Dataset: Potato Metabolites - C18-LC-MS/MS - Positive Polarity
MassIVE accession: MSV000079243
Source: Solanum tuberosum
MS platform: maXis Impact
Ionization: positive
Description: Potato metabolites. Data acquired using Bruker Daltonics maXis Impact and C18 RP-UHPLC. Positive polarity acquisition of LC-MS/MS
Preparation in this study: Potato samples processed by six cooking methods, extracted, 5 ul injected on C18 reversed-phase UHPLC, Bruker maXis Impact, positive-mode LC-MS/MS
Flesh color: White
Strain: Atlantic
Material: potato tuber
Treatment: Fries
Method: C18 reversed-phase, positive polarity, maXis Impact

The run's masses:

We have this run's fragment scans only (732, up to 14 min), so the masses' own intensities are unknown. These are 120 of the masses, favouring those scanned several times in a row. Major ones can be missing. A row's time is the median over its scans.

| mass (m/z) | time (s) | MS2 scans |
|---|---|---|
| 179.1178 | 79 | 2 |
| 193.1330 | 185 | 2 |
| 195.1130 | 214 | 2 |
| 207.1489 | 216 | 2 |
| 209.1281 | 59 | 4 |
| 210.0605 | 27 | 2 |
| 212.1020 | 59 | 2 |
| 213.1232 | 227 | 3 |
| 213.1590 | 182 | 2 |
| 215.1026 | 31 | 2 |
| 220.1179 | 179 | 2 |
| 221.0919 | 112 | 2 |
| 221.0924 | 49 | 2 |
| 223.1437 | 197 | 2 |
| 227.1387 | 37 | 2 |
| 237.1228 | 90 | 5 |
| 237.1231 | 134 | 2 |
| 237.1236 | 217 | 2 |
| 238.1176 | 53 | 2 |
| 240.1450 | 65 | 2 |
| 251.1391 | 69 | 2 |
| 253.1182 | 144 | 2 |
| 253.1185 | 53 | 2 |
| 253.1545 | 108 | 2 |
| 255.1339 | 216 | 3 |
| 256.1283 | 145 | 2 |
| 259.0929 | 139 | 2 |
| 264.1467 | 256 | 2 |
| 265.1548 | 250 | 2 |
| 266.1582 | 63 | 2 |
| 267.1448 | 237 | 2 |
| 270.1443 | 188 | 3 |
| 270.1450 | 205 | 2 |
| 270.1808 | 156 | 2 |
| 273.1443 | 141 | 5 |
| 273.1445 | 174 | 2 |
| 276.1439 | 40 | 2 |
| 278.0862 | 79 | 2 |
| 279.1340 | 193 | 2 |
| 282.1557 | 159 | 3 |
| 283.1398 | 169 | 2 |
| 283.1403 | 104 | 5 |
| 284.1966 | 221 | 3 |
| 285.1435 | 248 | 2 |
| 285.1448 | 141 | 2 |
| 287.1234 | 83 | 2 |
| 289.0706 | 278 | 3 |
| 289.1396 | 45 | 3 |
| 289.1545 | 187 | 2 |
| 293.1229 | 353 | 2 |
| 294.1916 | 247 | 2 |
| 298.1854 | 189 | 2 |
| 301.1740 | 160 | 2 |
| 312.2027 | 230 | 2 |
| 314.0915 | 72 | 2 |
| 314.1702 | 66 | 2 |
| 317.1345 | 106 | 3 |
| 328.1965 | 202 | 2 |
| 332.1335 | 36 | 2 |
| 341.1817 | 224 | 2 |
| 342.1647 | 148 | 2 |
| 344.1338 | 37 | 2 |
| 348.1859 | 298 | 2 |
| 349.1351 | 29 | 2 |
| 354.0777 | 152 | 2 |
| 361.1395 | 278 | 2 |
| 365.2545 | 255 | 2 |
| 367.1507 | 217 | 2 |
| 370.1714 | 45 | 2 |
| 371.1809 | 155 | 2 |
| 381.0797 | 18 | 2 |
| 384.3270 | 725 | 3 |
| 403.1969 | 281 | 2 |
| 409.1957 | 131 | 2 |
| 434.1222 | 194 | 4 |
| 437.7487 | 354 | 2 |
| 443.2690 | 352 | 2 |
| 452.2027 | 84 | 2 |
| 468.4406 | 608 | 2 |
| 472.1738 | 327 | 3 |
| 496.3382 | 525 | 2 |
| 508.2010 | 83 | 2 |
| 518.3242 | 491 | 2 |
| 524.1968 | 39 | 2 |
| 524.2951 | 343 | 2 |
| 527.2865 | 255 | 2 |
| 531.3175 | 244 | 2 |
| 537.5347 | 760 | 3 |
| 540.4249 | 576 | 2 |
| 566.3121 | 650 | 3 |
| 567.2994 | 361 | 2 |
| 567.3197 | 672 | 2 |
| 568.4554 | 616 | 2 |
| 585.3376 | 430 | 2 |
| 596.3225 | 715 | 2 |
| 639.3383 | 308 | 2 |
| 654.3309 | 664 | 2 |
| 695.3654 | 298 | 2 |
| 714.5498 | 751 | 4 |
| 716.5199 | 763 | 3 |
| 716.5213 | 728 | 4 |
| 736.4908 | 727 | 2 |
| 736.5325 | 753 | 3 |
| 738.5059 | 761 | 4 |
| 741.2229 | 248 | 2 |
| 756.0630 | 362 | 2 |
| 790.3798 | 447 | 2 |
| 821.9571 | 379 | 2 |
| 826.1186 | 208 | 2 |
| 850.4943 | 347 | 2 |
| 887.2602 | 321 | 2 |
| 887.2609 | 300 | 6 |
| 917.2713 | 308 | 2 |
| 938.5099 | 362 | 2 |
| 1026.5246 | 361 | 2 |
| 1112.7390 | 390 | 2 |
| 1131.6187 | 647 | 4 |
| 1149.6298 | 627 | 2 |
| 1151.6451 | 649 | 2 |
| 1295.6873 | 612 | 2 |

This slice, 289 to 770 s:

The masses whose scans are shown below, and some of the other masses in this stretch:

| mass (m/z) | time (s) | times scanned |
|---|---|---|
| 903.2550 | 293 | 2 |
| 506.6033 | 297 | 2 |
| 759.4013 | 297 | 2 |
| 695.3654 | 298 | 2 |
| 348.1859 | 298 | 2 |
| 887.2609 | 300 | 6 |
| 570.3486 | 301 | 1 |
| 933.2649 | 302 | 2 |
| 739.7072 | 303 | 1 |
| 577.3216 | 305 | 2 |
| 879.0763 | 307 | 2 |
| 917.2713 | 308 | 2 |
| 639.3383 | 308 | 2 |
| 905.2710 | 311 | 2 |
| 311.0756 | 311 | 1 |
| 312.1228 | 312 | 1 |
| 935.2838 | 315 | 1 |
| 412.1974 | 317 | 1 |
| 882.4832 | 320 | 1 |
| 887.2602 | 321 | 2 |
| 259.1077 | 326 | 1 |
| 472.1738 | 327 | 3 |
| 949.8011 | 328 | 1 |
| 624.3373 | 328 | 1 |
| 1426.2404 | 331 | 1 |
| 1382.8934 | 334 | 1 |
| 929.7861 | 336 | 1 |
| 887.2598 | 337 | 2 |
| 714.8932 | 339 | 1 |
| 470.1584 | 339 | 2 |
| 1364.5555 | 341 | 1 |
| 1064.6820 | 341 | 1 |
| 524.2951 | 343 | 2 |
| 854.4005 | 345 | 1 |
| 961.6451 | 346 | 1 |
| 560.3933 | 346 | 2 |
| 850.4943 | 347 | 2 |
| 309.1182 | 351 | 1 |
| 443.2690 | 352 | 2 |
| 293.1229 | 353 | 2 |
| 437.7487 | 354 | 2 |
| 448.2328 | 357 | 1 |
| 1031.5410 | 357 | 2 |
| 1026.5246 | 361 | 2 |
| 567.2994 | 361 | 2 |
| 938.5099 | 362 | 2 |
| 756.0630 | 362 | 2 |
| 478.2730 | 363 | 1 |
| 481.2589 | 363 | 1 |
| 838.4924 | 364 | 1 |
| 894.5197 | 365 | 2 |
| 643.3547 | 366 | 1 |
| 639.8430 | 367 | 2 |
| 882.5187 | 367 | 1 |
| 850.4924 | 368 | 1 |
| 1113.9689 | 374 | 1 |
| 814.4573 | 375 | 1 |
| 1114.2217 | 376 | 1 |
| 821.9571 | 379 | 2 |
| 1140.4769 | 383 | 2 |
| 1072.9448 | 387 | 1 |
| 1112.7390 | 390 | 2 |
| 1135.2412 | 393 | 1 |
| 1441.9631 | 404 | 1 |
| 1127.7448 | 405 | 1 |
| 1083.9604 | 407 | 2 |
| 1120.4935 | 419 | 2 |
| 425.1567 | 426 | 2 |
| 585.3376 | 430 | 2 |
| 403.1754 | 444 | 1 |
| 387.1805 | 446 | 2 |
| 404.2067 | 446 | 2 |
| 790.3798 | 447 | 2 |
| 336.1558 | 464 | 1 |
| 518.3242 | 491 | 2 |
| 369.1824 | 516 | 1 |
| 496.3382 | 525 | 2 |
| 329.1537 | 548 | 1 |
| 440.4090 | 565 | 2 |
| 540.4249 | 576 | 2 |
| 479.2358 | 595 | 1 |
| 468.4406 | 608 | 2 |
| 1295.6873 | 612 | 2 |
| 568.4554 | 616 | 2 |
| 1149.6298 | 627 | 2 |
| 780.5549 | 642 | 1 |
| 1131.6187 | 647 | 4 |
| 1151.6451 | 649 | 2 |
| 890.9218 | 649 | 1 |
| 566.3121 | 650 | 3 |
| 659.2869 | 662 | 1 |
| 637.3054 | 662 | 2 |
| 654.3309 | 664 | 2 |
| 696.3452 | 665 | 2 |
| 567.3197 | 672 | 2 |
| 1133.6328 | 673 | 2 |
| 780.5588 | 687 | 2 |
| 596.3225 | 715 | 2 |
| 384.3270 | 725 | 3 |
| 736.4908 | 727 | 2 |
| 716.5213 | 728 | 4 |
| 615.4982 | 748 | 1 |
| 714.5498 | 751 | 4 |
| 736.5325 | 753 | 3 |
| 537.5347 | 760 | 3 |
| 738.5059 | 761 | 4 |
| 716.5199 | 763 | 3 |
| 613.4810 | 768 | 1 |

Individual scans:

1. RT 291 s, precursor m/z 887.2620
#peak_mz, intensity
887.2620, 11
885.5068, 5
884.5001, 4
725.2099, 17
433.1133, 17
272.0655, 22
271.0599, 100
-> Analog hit: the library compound | COc1cc(-c2[o+]c3cccc(OC4OC(CO)C(O)C(O)C4O)c3cc2OC2OC(COC3OC(C)C(OC(=O)C=Cc4ccc(O)cc4)C(O)C3O)C(O)C(O)C2O)cc(O)c1O | [M]+ | delta -30.0106 | -CH2O. Ion formula C42H47O21+. Treat the relationship as a lead only.
Fragment ions: 271.0599: C15H11O5+; 433.1133: C21H21O10+; 725.2099: C36H37O16+; 887.2620: C42H47O21+ precursor

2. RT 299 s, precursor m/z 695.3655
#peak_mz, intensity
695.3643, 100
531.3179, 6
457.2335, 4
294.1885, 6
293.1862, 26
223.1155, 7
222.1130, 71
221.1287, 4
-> C37H51N4O9+; most likely C37H50N4O9 as [M+H]+. No structure assigned. Estimated probability 0.99. Likely class: Phenols.
Fragment ions: 221.1287: C12H17N2O2+; 222.1130: C12H16NO3+; 293.1862: C16H25N2O3+; 695.3643: C37H51N4O9+ precursor
Possible structures for C37H50N4O9 [M+H]+ (probability): NCCCN(CCCCN(CCCNC(=O)CCc1ccc(O)c(O)c1)C(=O)CCc1ccc(O)c(O)c1)C(=O)CCc1ccc(O)c(O)c1 19%; O=C(CCc1ccc(O)c(O)c1)NCCCNCCCCN(CCCNC(=O)CCc1ccc(O)c(O)c1)C(=O)CCc1ccc(O)c(O)c1 (in silico) 19%; none of these 62%

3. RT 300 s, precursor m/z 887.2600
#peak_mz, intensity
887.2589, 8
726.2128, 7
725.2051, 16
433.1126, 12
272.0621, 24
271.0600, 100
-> Level 3: related to the [M]+ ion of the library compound, COc1cc(-c2[o+]c3cccc(OC4OC(CO)C(O)C(O)C4O)c3cc2OC2OC(COC3OC(C)C(OC(=O)C=Cc4ccc(O)cc4)C(O)C3O)C(O)C(O)C2O)cc(O)c1O, with -CH2O (-30.0106 Da). Ion formula C42H47O21+.
Fragment ions: 271.0600: C15H11O5+; 433.1126: C21H21O10+; 725.2051: C36H37O16+; 887.2589: C42H47O21+ precursor

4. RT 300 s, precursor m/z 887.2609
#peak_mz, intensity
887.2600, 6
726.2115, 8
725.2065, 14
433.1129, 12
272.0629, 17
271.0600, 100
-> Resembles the [M]+ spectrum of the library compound (COc1cc(-c2[o+]c3cccc(OC4OC(CO)C(O)C(O)C4O)c3cc2OC2OC(COC3OC(C)C(OC(=O)C=Cc4ccc(O)cc4)C(O)C3O)C(O)C(O)C2O)cc(O)c1O, m/z 917.2710); the precursor differs by -CH2O. Ion formula C42H47O21+.
Fragment ions: 271.0600: C15H11O5+; 433.1129: C21H21O10+; 725.2065: C36H37O16+; 887.2600: C42H47O21+ precursor

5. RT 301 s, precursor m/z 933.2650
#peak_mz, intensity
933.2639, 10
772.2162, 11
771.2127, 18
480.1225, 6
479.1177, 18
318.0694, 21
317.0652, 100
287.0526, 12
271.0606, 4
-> C43H49O23, [M]+: Petunidin-3-coumaroyl rutinoside-5-glucoside or an isomer (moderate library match). COc1cc(-c2[o+]c3cc(O)cc(OC4OC(CO)C(O)C(O)C4O)c3cc2OC2OC(COC3OC(C)C(OC(=O)C=Cc4ccc(O)cc4)C(O)C3O)C(O)C(O)C2O)cc(O)c1O. Class: Phenylpropanoids and polyketides > Flavonoids.
Fragment ions: 317.0652: C16H13O7+; 479.1177: C22H23O12+; 771.2127: C37H39O18+; 772.2162: C37H40O18+•; 933.2639: C43H49O23+ precursor

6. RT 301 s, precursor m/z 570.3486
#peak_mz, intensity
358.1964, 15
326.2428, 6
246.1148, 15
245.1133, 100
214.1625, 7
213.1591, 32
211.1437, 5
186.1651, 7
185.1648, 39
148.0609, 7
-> C27H48N5O8+; most likely C27H47N5O8 as [M+H]+. No structure assigned. Estimated probability 0.95. Likely class: Polypeptides.
Fragment ions: 185.1648: C10H21N2O+; 211.1437: C11H19N2O2+; 213.1591: C11H21N2O2+; 245.1133: C10H17N2O5+; 326.2428: C17H32N3O3+; 358.1964: C16H28N3O6+

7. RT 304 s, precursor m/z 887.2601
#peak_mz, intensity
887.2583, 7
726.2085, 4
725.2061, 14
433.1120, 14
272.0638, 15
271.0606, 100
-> C42H47O21+; most likely C42H47O21 as [M]+. No structure assigned. Estimated probability 0.92.
Fragment ions: 271.0606: C15H11O5+; 433.1120: C21H21O10+; 725.2061: C36H37O16+; 887.2583: C42H47O21+ precursor
Possible structures for C42H47O21 [M]+ (probability): Pelargonidin 3-(4'''-p-coumarylrutinoside)-5-glucoside, CC1OC(OCC2OC(Oc3cc4c(OC5OC(CO)C(O)C(O)C5O)cc(O)cc4[o+]c3-c3ccc(O)cc3)C(O)C(O)C2O)C(O)C(O)C1OC(=O)C=Cc1ccc(O)cc1 46%; none of these 54%

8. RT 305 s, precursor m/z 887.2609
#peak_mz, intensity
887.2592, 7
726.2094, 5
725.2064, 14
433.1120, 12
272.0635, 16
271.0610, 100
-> C42H47O21+; most likely C42H47O21 as [M]+. No structure assigned. Estimated probability 0.92.
Fragment ions: 271.0610: C15H11O5+; 433.1120: C21H21O10+; 725.2064: C36H37O16+; 887.2592: C42H47O21+ precursor
Possible structures for C42H47O21 [M]+ (probability): Pelargonidin 3-(4'''-p-coumarylrutinoside)-5-glucoside, CC1OC(OCC2OC(Oc3cc4c(OC5OC(CO)C(O)C(O)C5O)cc(O)cc4[o+]c3-c3ccc(O)cc3)C(O)C(O)C2O)C(O)C(O)C1OC(=O)C=Cc1ccc(O)cc1 46%; none of these 54%

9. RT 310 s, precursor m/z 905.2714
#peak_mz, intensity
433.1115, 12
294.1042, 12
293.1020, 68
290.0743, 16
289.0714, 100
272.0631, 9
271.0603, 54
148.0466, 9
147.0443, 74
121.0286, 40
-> C42H49O22+; most likely C42H48O22 as [M+H]+. No structure assigned. Estimated probability 0.93.
Fragment ions: 121.0286: C7H5O2+; 147.0443: C9H7O2+; 271.0603: C15H11O5+; 289.0714: C15H13O6+; 293.1020: C15H17O6+; 433.1115: C21H21O10+
Possible structures for C42H48O22 [M+H]+ (probability): CC1OC(OCC2OC(OC3=C(c4ccc(O)c(O)c4)OC4=CC(O)C=C(OC5OC(CO)C(O)C(O)C5O)C4=C3)C(O)C(O)C2O)C(O)C(O)C1OC(=O)C=Cc1ccc(O)cc1 (in silico) 13%; none of these 87%

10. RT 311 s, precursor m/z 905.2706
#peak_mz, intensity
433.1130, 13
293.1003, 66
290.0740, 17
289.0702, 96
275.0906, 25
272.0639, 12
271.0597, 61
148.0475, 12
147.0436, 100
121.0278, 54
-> C42H49O22+; most likely C42H48O22 as [M+H]+. No structure assigned. Estimated probability 0.93.
Fragment ions: 121.0278: C7H5O2+; 147.0436: C9H7O2+; 271.0597: C15H11O5+; 275.0906: C15H15O5+; 289.0702: C15H13O6+; 293.1003: C15H17O6+; 433.1130: C21H21O10+
Possible structures for C42H48O22 [M+H]+ (probability): CC1OC(OCC2OC(OC3=C(c4ccc(O)c(O)c4)OC4=CC(O)C=C(OC5OC(CO)C(O)C(O)C5O)C4=C3)C(O)C(O)C2O)C(O)C(O)C1OC(=O)C=Cc1ccc(O)cc1 (in silico) 13%; none of these 87%

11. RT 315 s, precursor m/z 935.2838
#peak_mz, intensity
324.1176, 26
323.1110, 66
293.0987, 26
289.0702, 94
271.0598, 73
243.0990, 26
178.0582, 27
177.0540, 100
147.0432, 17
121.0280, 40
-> C43H51O23+; most likely C43H50O23 as [M+H]+. No structure assigned. Estimated probability 0.87.
Fragment ions: 121.0280: C7H5O2+; 147.0432: C9H7O2+; 177.0540: C10H9O3+; 271.0598: C15H11O5+; 289.0702: C15H13O6+; 323.1110: C16H19O7+
Possible structures for C43H50O23 [M+H]+ (probability): COc1cc(C=CC(=O)OC2C(C)OC(OCC3OC(OC4=C(c5ccc(O)c(O)c5)OC5=CC(O)C=C(OC6OC(CO)C(O)C(O)C6O)C5=C4)C(O)C(O)C3O)C(O)C2O)ccc1O (in silico) 16%; none of these 84%

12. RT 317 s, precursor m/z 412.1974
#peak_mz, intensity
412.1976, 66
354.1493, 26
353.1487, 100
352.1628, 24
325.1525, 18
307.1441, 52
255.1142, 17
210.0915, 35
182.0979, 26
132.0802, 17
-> C21H26N5O4+; most likely C21H25N5O4 as [M+H]+. No structure assigned. Estimated probability 0.78. Likely class: Carboxylic acids and derivatives.
Fragment ions: 132.0802: C9H10N+; 210.0915: C14H12NO+; 255.1142: C15H15N2O2+; 307.1441: C19H19N2O2+; 352.1628: C20H22N3O3+ (loss of CH4N2O); 353.1487: C20H21N2O4+ (loss of CH5N3); 412.1976: C21H26N5O4+ precursor

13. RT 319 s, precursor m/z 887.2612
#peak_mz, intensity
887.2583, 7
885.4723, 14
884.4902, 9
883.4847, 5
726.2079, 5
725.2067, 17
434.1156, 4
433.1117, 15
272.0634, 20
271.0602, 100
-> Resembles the [M]+ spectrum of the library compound (COc1cc(-c2[o+]c3cccc(OC4OC(CO)C(O)C(O)C4O)c3cc2OC2OC(COC3OC(C)C(OC(=O)C=Cc4ccc(O)cc4)C(O)C3O)C(O)C(O)C2O)cc(O)c1O, m/z 917.2710); the precursor differs by -CH2O. Ion formula C42H47O21+. The formula is firmer than the structure.
Fragment ions: 271.0602: C15H11O5+; 433.1117: C21H21O10+; 725.2067: C36H37O16+; 887.2583: C42H47O21+ precursor

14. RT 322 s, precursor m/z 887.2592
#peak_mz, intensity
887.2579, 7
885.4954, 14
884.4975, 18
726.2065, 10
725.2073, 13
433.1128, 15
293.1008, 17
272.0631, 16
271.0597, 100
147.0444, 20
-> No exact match. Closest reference: a known compound, COc1cc(-c2[o+]c3cccc(OC4OC(CO)C(O)C(O)C4O)c3cc2OC2OC(COC3OC(C)C(OC(=O)C=Cc4ccc(O)cc4)C(O)C3O)C(O)C(O)C2O)cc(O)c1O ([M]+ 917.2710), shifted by -30.0106 (-CH2O). Ion formula C42H47O21+. The link is tentative.
Fragment ions: 147.0444: C9H7O2+; 271.0597: C15H11O5+; 293.1008: C15H17O6+; 433.1128: C21H21O10+; 725.2073: C36H37O16+; 887.2579: C42H47O21+ precursor

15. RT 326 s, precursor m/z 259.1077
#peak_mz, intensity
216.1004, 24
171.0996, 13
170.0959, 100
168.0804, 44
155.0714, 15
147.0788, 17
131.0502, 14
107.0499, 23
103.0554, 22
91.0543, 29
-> C14H15N2O3+; most likely C14H14N2O3 as [M+H]+. No structure assigned. Estimated probability 0.95.
Fragment ions: 91.0543: C7H7+; 103.0554: C8H7+; 107.0499: C7H7O+; 131.0502: C9H7O+; 168.0804: C12H10N+ (loss of C2H5NO3); 170.0959: C12H12N+ (loss of C2H3NO3); 216.1004: C13H14NO2+ (loss of HNCO)
Possible structures for C14H14N2O3 [M+H]+ (probability): NC(=O)c1cccn1C(Cc1ccccc1)C(=O)O (in silico) 9%; NC(=O)c1ccn(C(Cc2ccccc2)C(=O)O)c1 (in silico) 8%; none of these 83%

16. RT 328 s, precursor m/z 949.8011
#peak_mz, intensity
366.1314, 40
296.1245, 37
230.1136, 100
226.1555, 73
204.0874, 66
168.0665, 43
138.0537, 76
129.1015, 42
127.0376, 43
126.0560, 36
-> Low-mass fragments fit 126.0560 C6H8NO2+. No formula scored well. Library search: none.

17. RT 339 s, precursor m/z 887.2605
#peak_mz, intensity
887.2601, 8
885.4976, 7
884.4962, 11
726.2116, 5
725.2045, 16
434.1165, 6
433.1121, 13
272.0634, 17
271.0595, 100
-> C42H47O21+; most likely C42H47O21 as [M]+. No structure assigned. Estimated probability 0.90.
Fragment ions: 271.0595: C15H11O5+; 433.1121: C21H21O10+; 725.2045: C36H37O16+; 887.2601: C42H47O21+ precursor
Possible structures for C42H47O21 [M]+ (probability): Pelargonidin 3-(4'''-p-coumarylrutinoside)-5-glucoside, CC1OC(OCC2OC(Oc3cc4c(OC5OC(CO)C(O)C(O)C5O)cc(O)cc4[o+]c3-c3ccc(O)cc3)C(O)C(O)C2O)C(O)C(O)C1OC(=O)C=Cc1ccc(O)cc1 46%; none of these 54%

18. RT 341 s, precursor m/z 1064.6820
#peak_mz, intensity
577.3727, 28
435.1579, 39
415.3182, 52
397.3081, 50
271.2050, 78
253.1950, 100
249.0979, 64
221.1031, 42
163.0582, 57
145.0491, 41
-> No formula scored well. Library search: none.

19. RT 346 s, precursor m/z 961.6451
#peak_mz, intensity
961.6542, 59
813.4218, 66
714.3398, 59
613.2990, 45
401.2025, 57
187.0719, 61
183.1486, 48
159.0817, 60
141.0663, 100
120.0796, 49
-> No formula scored well. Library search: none.

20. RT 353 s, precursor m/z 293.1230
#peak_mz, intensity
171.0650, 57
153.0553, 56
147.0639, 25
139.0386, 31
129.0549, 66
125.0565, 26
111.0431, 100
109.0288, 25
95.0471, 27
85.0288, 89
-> Ion formula C12H21O8+; adduct and structure open. Estimated probability 1.00.
Fragment ions: 85.0288: C4H5O2+; 109.0288: C6H5O2+; 111.0431: C6H7O2+; 129.0549: C6H9O3+; 139.0386: C7H7O3+; 147.0639: C6H11O4+; 153.0553: C8H9O3+; 171.0650: C8H11O4+

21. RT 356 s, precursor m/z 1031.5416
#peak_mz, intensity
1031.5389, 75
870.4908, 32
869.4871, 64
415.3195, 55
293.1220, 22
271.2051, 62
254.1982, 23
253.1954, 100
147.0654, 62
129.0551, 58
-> Ion formula C51H83O21+; adduct and structure open. Estimated probability 1.00. Likely class: Steroids and steroid derivatives.
Fragment ions: 129.0551: C6H9O3+; 147.0654: C6H11O4+; 253.1954: C19H25+; 271.2051: C19H27O+; 293.1220: C12H21O8+; 415.3195: C27H43O3+; 869.4871: C45H73O16+; 1031.5389: C51H83O21+ precursor

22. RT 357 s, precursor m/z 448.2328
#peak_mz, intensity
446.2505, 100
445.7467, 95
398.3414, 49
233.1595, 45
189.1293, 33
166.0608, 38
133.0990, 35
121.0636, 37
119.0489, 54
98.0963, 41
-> Low-mass fragments fit 98.0963 C6H12N+. No formula scored well. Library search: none.

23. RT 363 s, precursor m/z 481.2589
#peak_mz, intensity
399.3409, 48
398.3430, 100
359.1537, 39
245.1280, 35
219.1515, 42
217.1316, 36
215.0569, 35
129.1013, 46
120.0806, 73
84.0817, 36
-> Low-mass fragments fit 120.0806 C8H10N+, 84.0817 C5H10N+. Possible markers: 120.0806 (phenylalanine immonium), 84.0817 (lysine or pipecolate immonium). No formula scored well. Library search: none.

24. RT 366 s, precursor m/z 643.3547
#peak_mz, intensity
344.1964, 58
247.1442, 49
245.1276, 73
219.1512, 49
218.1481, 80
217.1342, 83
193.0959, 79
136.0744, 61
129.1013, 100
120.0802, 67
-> No formula scored well. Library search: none.

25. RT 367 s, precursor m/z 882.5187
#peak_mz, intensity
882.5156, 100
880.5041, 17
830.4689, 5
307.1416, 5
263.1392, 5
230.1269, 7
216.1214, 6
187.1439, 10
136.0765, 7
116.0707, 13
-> Low-mass fragments fit 136.0765 C8H10NO+, 116.0707 C5H10NO2+. Possible markers: 136.0765 (tyrosine immonium). No formula scored well. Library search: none.

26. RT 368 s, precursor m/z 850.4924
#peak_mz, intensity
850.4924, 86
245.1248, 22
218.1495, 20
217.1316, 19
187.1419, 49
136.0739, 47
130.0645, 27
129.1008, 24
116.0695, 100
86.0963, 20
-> Low-mass fragments fit 116.0695 C5H10NO2+, 86.0963 C5H12N+. Possible markers: 86.0963 (leucine or isoleucine immonium). No formula scored well. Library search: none.

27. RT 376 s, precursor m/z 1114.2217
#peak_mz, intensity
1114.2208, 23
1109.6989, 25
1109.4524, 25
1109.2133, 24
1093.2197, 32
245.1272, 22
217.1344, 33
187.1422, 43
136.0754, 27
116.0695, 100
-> Low-mass fragments fit 116.0695 C5H10NO2+. No formula scored well. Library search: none.

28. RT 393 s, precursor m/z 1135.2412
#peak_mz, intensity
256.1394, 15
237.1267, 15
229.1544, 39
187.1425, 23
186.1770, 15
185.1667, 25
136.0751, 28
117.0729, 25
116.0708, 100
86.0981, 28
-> Low-mass fragments fit 116.0708 C5H10NO2+. No formula scored well. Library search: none.

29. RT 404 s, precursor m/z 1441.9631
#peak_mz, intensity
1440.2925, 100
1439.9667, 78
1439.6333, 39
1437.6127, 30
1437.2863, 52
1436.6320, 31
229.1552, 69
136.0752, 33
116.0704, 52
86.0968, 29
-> Low-mass fragments fit 116.0704 C5H10NO2+, 86.0968 C5H12N+. Possible markers: 86.0968 (leucine or isoleucine immonium). No formula scored well. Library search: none.

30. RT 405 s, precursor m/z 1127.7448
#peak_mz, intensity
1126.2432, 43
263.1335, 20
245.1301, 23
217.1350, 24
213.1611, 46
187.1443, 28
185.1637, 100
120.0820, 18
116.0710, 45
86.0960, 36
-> Low-mass fragments fit 116.0710 C5H10NO2+, 86.0960 C5H12N+. Possible markers: 86.0960 (leucine or isoleucine immonium). No formula scored well. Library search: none.

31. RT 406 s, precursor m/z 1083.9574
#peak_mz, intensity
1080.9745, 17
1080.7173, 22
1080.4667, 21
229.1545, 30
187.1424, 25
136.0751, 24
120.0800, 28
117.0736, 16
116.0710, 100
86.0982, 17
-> Low-mass fragments fit 116.0710 C5H10NO2+. No formula scored well. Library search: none.

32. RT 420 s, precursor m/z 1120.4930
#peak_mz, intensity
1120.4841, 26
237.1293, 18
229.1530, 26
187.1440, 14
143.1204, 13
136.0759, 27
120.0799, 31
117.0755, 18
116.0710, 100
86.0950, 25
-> Low-mass fragments fit 116.0710 C5H10NO2+. No formula scored well. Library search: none.

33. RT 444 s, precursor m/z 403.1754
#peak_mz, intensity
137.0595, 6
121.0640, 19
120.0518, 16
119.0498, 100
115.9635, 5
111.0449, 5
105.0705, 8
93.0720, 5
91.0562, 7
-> C22H27O7+; most likely C22H26O7 as [M+H]+. No structure assigned. Estimated probability 0.93. Likely class: Benzene and substituted derivatives.
Fragment ions: 105.0705: C8H9+; 111.0449: C6H7O2+; 119.0498: C8H7O+; 121.0640: C8H9O+; 137.0595: C8H9O2+
Possible structures for C22H26O7 [M+H]+ (probability): Cc1ccc(C2OC3COC(c4ccc(CO)cc4)OC3C(C(O)CO)O2)cc1 (in silico) 6%; Cc1ccc(C2OCC3OC(c4ccc(CO)cc4)OC(C(O)CO)C3O2)cc1 (in silico) 4%; Cc1ccc(C(=O)OCC(O)C(O)C(O)C2COC(c3ccc(C)cc3)O2)cc1 (in silico) 4%; none of these 86%

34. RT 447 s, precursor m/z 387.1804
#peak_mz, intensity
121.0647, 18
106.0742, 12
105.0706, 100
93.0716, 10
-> Tentatively Cc1ccc(C2OC3COC(c4ccc(C)cc4)OC3C(C(O)CO)O2)cc1 (C22H26O6, [M+H]+). Estimated probability 0.51.
Fragment ions: 105.0706: C8H9+; 121.0647: C8H9O+
Possible structures for C22H26O6 [M+H]+ (probability): Cc1ccc(C2OC3COC(c4ccc(C)cc4)OC3C(C(O)CO)O2)cc1 51%; Cc1ccc(C2OCC(C3OC(c4ccc(C)cc4)OC3C(O)CO)O2)cc1 5%; Cc1ccc(C2OCC(C(O)C(O)C3COC(c4ccc(C)cc4)O3)O2)cc1 4%; none of these 40%

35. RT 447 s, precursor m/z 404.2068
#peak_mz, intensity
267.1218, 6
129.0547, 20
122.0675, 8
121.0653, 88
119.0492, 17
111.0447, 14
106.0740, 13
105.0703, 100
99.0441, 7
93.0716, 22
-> Comes out with scan 34, and the two masses fit one molecule, C22H26O6, as [M+H]+ there and [M+NH4]+ here. The ion is then C22H30NO6+.
Fragment ions: 99.0441: C5H7O2+; 105.0703: C8H9+; 111.0447: C6H7O2+; 119.0492: C8H7O+; 121.0653: C8H9O+; 129.0547: C6H9O3+; 267.1218: C14H19O5+
Possible structures for C22H26O6 [M+NH4]+ (probability): Cc1ccc(C2OC3COC(c4ccc(C)cc4)OC3C(C(O)CO)O2)cc1 47%; Cc1ccc(C2OCC(C(O)C(O)C3COC(c4ccc(C)cc4)O3)O2)cc1 9%; Cc1ccccc1C1OC2COC(c3ccccc3C)OC2C(C(O)CO)O1 4%; Cc1ccc(C2OCC(C3OC(c4ccc(C)cc4)OC3C(O)CO)O2)cc1 3%; none of these 37%

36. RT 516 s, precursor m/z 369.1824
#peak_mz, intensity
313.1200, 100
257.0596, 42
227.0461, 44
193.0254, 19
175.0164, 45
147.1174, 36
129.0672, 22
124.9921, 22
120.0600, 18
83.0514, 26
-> Best ion formula, uncertain: C21H25N2O4+. Estimated probability 0.82.
Fragment ions: 147.1174: C11H15+; 193.0254: C8H5N2O4+; 227.0461: C12H7N2O3+; 313.1200: C17H17N2O4+ (loss of C4H8)

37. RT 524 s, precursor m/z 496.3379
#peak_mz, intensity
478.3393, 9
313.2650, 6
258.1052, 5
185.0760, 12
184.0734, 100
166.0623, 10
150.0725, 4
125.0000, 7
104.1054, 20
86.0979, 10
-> Ion formula C24H51NO7P+; adduct and structure open. Estimated probability 0.99. Likely class: Glycerophospholipids.
Fragment ions: 125.0000: C2H6O4P+; 166.0623: C5H13NO3P+; 184.0734: C5H15NO4P+

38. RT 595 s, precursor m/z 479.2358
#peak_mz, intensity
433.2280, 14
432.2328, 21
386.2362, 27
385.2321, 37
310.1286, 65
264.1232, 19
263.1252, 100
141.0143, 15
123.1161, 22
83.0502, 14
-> Mass differences fit CH2O2 to 433.2280. Low-mass fragments fit 83.0502 C5H7O+. No formula scored well. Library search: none.

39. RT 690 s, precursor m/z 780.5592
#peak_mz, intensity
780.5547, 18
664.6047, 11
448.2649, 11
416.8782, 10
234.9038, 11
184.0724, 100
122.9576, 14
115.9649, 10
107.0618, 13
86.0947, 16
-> Tentatively the lipid PC 36:5 (C44H78NO8P, [M+H]+). A better scan would help confirm this. Estimated probability 0.64.
Fragment ions: 115.9649: C3HO3P+•; 184.0724: C5H15NO4P+; 780.5547: C44H79NO8P+ precursor

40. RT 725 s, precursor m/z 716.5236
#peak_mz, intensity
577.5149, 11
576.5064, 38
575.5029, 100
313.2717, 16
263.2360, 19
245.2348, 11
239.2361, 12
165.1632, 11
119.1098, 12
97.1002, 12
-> Level 3: PE 34:2 | C39H74NO8P | [M+H]+. Only the total of carbons and double bonds is known.
Fragment ions: 97.1002: C7H13+; 165.1632: C12H21+; 239.2361: C16H31O+; 263.2360: C18H31O+; 313.2717: C19H37O3+; 575.5029: C37H67O4+

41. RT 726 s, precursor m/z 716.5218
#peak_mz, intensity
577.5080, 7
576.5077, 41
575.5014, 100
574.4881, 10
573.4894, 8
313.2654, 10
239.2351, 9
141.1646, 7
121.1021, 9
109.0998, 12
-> Lipid: PE 34:2 (C39H74NO8P, [M+H]+).
Fragment ions: 121.1021: C9H13+; 141.1646: C10H21+; 239.2351: C16H31O+; 573.4894: C37H65O4+; 575.5014: C37H67O4+

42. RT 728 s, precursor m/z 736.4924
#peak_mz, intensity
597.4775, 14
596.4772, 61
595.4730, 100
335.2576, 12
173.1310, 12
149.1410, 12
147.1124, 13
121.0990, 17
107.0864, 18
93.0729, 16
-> Lipid: PE 36:6 (C41H70NO8P, [M+H]+).
Fragment ions: 107.0864: C8H11+; 335.2576: C21H35O3+; 595.4730: C39H63O4+

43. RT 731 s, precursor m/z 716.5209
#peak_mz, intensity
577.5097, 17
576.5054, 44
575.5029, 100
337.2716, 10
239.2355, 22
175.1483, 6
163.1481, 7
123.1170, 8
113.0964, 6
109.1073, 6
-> Lipid: PE 34:2 (C39H74NO8P, [M+H]+).
Fragment ions: 113.0964: C7H13O+; 123.1170: C9H15+; 163.1481: C12H19+; 175.1483: C13H19+; 239.2355: C16H31O+; 337.2716: C21H37O3+; 575.5029: C37H67O4+

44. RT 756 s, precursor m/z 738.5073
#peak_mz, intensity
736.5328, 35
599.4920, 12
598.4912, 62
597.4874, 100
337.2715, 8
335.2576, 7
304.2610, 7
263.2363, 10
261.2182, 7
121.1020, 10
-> Level 3: PE 36:5 | C41H72NO8P | [M+H]+.
Fragment ions: 121.1020: C9H13+; 263.2363: C18H31O+; 335.2576: C21H35O3+; 337.2715: C21H37O3+; 597.4874: C39H65O4+; 598.4912: C35H69NO4P+

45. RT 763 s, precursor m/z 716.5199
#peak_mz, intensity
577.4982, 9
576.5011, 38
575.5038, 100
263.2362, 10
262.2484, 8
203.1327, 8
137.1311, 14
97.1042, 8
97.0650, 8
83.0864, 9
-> Fragments are those of a phosphatidylethanolamine. Mass fits PE 34:2, C39H74NO8P, as [M+H]+. Sum composition; the individual chains are not resolved.
Fragment ions: 83.0864: C6H11+; 97.0650: C6H9O+; 263.2362: C18H31O+; 575.5038: C37H67O4+; 576.5011: C36H66NO4+

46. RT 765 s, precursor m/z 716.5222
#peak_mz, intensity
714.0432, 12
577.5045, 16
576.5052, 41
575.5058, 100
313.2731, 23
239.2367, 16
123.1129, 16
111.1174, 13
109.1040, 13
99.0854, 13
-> phosphatidylethanolamine; PE 34:2; C39H74NO8P; [M+H]+.
Fragment ions: 111.1174: C8H15+; 239.2367: C16H31O+; 313.2731: C19H37O3+; 575.5058: C37H67O4+

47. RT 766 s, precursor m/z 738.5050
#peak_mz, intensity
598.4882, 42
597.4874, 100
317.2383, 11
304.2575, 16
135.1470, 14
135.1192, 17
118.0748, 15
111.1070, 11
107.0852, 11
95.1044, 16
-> Elutes with scan 45, and together they fit one molecule, C39H74NO8P, as [M+H]+ there and [M+Na]+ here. Going by this scan only: Lipid: PE 36:5 (C41H72NO8P, [M+H]+). Only the total of carbons and double bonds is known.
Fragment ions: 107.0852: C8H11+; 597.4874: C39H65O4+

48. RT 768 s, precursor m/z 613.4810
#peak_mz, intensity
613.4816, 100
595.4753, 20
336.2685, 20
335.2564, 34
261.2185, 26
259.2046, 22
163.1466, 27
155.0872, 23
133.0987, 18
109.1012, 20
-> Best ion formula, uncertain: C39H65O5+.

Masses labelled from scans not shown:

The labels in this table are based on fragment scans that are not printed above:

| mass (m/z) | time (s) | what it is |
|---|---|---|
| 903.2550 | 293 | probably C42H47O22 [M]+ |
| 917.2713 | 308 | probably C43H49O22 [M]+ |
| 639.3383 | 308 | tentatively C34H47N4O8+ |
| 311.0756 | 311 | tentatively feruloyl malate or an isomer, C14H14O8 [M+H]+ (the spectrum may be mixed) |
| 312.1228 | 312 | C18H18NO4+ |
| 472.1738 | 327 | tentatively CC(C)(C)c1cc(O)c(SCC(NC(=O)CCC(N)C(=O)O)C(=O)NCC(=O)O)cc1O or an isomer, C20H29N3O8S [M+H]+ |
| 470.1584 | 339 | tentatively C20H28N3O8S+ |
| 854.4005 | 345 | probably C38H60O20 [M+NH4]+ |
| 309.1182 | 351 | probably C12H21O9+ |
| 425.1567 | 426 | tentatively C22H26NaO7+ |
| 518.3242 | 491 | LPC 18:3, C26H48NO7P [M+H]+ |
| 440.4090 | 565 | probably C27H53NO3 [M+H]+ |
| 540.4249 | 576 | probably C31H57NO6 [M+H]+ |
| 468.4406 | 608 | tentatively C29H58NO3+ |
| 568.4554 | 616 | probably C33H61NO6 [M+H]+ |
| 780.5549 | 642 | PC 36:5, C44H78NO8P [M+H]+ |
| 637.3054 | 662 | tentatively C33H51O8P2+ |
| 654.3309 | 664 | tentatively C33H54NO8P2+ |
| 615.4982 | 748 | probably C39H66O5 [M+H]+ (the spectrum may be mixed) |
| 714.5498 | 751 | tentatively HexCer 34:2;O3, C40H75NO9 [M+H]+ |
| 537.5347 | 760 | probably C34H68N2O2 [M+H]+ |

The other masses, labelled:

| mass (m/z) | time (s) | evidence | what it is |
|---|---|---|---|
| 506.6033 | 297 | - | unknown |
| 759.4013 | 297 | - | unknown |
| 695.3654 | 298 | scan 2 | probably C37H50N4O9 [M+H]+ |
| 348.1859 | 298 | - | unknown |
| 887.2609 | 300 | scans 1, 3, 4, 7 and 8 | probably C42H47O21 [M]+ |
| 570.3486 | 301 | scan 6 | probably C27H47N5O8 [M+H]+ |
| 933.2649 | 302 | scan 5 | tentatively Petunidin-3-coumaroyl rutinoside-5-glucoside or an isomer, C43H49O23 [M]+ |
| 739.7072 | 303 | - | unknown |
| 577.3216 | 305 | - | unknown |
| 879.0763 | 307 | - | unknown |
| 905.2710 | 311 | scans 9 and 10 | probably C42H48O22 [M+H]+ |
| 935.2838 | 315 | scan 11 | probably C43H50O23 [M+H]+ |
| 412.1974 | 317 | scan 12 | probably C21H25N5O4 [M+H]+ |
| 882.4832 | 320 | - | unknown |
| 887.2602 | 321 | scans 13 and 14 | C42H47O21+ |
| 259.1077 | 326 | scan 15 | probably C14H14N2O3 [M+H]+ |
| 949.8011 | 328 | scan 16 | unknown |
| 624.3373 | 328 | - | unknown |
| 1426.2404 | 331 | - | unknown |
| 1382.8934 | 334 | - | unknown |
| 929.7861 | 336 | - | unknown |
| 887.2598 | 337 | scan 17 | probably C42H47O21 [M]+ |
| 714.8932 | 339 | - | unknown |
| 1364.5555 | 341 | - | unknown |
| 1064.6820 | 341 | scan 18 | unknown |
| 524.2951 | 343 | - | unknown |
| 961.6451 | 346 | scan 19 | unknown |
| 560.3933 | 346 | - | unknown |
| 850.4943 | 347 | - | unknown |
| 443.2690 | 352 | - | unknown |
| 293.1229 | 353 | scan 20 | C12H21O8+ |
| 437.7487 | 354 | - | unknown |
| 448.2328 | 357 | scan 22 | unknown |
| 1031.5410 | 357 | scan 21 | C51H83O21+ |
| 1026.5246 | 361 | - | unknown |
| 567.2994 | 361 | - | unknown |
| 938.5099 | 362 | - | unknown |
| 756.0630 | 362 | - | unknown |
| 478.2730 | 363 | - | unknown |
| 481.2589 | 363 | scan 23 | unknown |
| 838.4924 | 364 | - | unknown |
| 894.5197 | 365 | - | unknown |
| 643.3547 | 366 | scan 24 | unknown |
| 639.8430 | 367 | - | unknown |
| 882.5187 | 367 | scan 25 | unknown |
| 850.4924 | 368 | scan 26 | unknown |
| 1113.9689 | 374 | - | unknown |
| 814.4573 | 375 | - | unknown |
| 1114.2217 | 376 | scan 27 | unknown |
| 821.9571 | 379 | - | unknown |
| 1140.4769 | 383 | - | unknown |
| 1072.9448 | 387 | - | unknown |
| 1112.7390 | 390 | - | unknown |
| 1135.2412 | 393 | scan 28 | unknown |
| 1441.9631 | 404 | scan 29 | unknown |
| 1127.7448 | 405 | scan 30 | unknown |
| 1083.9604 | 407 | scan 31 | unknown |
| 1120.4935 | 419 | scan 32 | unknown |
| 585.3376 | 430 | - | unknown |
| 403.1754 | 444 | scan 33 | probably C22H26O7 [M+H]+ |
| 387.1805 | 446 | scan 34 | tentatively Cc1ccc(C2OC3COC(c4ccc(C)cc4)OC3C(C(O)CO)O2)cc1, C22H26O6 [M+H]+ |
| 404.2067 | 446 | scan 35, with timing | probably [M+NH4]+ of the molecule that gives 387.1805 (C22H26O6) |
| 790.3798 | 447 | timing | probably [2M+NH4]+ of the molecule that gives 387.1805 (C22H26O6) |
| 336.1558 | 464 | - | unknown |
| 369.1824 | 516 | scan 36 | tentatively C21H25N2O4+ |
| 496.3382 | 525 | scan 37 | C24H51NO7P+ |
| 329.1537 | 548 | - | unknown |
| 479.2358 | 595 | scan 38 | unknown |
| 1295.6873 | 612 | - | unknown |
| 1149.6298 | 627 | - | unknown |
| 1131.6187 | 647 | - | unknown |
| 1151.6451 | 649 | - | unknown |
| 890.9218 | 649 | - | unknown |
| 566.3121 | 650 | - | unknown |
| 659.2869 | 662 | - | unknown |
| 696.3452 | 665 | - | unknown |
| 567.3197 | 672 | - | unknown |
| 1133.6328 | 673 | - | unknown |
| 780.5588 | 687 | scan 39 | tentatively PC 36:5, C44H78NO8P [M+H]+ |
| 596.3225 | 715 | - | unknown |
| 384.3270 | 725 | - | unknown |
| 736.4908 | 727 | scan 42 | PE 36:6, C41H70NO8P [M+H]+ |
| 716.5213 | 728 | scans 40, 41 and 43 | PE 34:2, C39H74NO8P [M+H]+ |
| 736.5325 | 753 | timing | probably [M+Na]+ of the molecule that gives 714.5498 (tentatively HexCer 34:2;O3) |
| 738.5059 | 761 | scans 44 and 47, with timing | PE 36:5, C41H72NO8P [M+H]+, though it may just be [M+Na]+ of the molecule that gives 716.5199 (PE 34:2) |
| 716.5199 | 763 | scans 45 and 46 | PE 34:2, C39H74NO8P [M+H]+ |
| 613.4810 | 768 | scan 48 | tentatively C39H65O5+ |

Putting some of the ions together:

- At 446 s, 3 masses probably come from one molecule, tentatively Cc1ccc(C2OC3COC(c4ccc(C)cc4)OC3C(C(O)CO)O2)cc1 (C22H26O6): 387.1805 [M+H]+, 404.2067 [M+NH4]+ and 790.3798 [2M+NH4]+.
- At 751 s, 2 masses probably come from one molecule, tentatively HexCer 34:2;O3 (C40H75NO9): 714.5498 [M+H]+ and 736.5325 [M+Na]+.